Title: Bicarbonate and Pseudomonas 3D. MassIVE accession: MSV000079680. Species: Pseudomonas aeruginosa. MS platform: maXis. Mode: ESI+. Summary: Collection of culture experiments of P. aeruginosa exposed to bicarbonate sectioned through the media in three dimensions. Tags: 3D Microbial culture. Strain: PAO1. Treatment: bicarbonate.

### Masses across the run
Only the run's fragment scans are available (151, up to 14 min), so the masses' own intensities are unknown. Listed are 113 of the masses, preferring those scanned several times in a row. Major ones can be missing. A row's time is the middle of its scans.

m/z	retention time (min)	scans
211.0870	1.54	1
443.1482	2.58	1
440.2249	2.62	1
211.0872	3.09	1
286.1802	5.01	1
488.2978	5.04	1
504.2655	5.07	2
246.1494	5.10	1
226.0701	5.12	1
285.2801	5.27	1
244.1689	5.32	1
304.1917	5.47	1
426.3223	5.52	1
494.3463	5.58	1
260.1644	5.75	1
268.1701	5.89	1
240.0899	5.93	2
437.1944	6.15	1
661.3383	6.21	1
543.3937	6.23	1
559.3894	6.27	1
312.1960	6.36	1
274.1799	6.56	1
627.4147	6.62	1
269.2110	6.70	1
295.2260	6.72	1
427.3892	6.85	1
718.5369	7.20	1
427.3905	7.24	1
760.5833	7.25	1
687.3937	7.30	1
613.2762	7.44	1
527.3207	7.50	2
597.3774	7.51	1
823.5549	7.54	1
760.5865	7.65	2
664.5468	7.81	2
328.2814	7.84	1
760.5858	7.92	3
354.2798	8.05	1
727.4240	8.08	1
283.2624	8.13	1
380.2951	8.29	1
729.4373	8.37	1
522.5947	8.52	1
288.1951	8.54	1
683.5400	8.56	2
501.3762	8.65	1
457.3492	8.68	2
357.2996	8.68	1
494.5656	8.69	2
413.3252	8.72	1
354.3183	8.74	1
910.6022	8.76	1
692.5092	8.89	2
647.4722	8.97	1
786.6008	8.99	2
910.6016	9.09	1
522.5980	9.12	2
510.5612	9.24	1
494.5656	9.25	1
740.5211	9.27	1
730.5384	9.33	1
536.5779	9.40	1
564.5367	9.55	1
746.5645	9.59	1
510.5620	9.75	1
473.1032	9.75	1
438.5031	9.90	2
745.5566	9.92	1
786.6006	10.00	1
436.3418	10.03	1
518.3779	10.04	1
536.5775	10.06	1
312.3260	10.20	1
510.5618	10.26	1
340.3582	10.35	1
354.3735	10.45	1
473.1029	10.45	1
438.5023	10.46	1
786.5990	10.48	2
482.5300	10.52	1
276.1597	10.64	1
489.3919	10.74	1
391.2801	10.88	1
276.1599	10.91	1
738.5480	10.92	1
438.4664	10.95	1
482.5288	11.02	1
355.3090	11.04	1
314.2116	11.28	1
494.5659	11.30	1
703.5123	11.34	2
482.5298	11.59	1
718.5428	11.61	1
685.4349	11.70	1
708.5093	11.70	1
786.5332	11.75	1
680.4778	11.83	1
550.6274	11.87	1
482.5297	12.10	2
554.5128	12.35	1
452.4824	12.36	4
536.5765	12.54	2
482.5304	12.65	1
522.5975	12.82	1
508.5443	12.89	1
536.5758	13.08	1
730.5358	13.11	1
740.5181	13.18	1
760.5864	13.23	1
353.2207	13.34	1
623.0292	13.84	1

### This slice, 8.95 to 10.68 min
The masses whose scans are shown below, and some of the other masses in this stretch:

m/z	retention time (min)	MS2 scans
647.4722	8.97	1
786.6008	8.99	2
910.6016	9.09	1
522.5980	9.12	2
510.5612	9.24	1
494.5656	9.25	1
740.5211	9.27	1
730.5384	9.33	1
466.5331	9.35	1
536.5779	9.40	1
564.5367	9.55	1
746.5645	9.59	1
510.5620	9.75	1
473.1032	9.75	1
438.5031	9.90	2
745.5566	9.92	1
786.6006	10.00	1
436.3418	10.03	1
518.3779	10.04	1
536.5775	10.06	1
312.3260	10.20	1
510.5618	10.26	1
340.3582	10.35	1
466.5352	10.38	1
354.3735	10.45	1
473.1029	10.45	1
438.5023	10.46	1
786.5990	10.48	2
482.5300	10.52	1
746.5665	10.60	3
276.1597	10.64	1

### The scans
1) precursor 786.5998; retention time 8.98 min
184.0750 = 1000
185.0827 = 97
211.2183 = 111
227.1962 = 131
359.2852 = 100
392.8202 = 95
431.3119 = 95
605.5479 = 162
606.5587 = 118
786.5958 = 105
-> Best ion formula, uncertain: C44H85NO8P+. Estimated probability 0.81. Class: Glycerophospholipids.
Peak assignments: 786.5958 precursor; 605.5479 C39H73O4+; 431.3119 C27H43O4+; 184.0750 C12H10NO+

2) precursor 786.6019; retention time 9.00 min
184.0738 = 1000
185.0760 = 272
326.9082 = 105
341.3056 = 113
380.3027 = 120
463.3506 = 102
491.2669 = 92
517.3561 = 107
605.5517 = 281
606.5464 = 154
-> Lipid: PC 36:2 (C44H84NO8P, [M+H]+). Only the total of carbons and double bonds is known.
Peak assignments: 606.5464 C38H72NO4+; 605.5517 C39H73O4+; 341.3056 C21H41O3+; 184.0738 C5H15NO4P+

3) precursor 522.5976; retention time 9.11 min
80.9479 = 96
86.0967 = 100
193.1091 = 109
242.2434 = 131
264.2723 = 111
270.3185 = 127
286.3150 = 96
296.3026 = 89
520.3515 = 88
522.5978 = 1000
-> Best ion formula, uncertain: C36H76N+.

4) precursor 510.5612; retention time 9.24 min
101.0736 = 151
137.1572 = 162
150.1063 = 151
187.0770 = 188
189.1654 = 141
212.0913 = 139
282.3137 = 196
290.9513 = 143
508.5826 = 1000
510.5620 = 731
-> Best ion formula, uncertain: C34H72NO+. This scan alone may not settle the call. Some main peaks are unassigned, so the spectrum may be mixed.

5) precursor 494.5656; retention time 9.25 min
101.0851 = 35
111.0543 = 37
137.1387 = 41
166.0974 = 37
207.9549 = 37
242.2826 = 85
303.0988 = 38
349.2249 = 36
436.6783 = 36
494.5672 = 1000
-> Best ion formula, uncertain: C34H72N+.

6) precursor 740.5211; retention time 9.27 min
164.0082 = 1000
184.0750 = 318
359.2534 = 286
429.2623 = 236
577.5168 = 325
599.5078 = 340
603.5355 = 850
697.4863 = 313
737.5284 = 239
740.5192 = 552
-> The ion is C41H75NO8P+. This scan alone may not settle the call.

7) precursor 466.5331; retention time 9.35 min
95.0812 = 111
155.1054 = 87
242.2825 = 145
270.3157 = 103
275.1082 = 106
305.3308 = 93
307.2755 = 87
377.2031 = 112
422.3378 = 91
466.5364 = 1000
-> Best ion formula, uncertain: C32H68N+.

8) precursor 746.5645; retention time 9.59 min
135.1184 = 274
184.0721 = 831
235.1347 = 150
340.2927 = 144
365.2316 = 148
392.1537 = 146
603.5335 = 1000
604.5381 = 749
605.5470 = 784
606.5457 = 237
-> Best ion formula, uncertain: C41H81NO8P+. Estimated probability 0.87. Class: Glycerophospholipids.
Peak assignments: 606.5457 C38H72NO4+; 605.5470 C39H73O4+; 604.5381 C35H75NO4P+; 603.5335 C39H71O4+; 365.2316 C21H33O5+; 184.0721 C5H15NO4P+

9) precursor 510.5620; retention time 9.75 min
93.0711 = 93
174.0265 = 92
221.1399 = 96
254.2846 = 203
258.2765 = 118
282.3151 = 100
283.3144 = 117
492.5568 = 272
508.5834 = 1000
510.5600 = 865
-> Best ion formula, uncertain: C34H72NO+. This scan alone may not settle the call.

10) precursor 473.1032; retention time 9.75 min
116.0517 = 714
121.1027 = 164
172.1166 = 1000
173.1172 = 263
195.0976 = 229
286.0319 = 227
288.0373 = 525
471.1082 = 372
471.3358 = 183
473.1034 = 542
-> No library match. No confident formula.

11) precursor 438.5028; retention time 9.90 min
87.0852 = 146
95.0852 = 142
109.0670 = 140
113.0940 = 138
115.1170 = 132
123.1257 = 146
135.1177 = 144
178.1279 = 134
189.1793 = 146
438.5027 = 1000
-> Best ion formula, uncertain: C30H64N+. This scan alone may not settle the call. Some main peaks are unassigned, so the spectrum may be mixed.

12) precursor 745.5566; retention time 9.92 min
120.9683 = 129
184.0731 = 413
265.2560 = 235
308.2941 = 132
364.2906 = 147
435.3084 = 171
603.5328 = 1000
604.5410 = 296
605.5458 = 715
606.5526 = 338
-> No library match. No confident formula.

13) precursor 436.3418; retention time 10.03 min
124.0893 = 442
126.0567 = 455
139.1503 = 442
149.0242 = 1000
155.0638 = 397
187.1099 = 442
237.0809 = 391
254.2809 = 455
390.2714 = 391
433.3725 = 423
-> Best ion formula, uncertain: C26H46NO4+. Some main peaks are unassigned, so the spectrum may be mixed.

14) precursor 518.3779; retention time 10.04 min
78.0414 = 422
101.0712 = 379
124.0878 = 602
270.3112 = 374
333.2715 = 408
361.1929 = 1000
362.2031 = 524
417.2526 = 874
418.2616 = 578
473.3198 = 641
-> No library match. No confident formula. Mass differences fit C2H7N to 473.3198. Fragments with one fitting formula: 101.0712 C4H9N2O+.

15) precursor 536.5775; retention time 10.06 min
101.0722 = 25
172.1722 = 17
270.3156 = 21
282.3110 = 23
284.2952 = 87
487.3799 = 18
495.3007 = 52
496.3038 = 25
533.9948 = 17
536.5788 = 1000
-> Best ion formula, uncertain: C36H74NO+.

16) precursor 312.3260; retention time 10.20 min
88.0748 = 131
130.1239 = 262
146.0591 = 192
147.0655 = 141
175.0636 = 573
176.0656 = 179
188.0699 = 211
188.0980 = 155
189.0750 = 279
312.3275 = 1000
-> Best ion formula, uncertain: C20H42NO+. This scan alone may not settle the call. Some main peaks are unassigned, so the spectrum may be mixed.

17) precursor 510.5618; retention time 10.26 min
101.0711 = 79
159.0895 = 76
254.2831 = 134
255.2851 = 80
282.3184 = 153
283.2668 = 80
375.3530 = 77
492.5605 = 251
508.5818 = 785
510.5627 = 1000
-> Best ion formula, uncertain: C34H72NO+. This scan alone may not settle the call.

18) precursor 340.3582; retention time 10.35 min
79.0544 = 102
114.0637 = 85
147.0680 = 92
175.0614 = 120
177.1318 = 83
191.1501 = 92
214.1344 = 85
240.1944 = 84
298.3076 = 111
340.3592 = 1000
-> Best ion formula, uncertain: C22H46NO+. This scan alone may not settle the call.

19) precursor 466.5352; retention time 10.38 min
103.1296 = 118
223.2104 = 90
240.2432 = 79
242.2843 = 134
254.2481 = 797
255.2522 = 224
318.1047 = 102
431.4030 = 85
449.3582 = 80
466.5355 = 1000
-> Best ion formula, uncertain: C32H68N+. Some main peaks are unassigned, so the spectrum may be mixed.

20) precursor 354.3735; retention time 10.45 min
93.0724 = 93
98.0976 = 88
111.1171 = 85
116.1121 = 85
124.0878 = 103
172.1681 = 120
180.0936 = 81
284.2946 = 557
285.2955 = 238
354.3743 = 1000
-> Likely formula C23H47NO ([M+H]+, ion C23H48NO+).

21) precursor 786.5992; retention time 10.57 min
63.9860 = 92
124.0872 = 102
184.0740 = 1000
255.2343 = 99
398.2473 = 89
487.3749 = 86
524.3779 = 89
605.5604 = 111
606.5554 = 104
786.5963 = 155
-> [M+H]+ of PC 36:2, C44H84NO8P (rule-based lipid annotation).

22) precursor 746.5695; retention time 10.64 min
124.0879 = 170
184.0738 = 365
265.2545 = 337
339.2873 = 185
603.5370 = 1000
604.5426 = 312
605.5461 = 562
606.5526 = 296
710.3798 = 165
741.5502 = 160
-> The ion is C41H81NO8P+. Estimated probability 0.97. Class: Glycerophospholipids.
Peak assignments: 605.5461 C39H73O4+; 603.5370 C39H71O4+; 339.2873 C21H39O3+; 184.0738 C5H15NO4P+

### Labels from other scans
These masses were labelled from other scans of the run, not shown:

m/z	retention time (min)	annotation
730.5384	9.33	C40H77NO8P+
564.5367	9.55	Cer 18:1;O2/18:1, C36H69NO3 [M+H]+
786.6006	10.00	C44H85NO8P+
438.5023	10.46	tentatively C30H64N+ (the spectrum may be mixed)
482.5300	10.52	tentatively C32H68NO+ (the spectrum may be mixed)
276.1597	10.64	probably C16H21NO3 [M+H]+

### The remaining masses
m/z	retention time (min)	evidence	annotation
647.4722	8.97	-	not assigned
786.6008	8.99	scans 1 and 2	PC 36:2, C44H84NO8P [M+H]+
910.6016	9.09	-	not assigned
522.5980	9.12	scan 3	tentatively C36H76N+
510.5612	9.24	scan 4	tentatively C34H72NO+ (the spectrum may be mixed)
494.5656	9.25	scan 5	tentatively C34H72N+
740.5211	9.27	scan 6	probably C41H75NO8P+
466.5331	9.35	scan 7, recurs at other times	tentatively C32H68N+ (perhaps background, or a peak's tail)
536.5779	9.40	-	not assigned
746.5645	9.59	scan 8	tentatively C41H81NO8P+
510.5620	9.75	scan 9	tentatively C34H72NO+
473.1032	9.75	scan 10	not assigned
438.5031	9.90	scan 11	tentatively C30H64N+ (the spectrum may be mixed)
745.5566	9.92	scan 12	not assigned
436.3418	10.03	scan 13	tentatively C26H46NO4+ (the spectrum may be mixed)
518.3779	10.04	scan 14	not assigned
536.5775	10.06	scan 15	tentatively C36H74NO+
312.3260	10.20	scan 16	tentatively C20H42NO+ (the spectrum may be mixed)
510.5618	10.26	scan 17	tentatively C34H72NO+
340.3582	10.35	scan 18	tentatively C22H46NO+
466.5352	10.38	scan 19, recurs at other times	tentatively C32H68N+ (the spectrum may be mixed) (perhaps background, or a peak's tail)
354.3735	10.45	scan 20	probably C23H47NO [M+H]+
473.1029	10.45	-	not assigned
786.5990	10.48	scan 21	PC 36:2, C44H84NO8P [M+H]+
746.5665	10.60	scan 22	C41H81NO8P+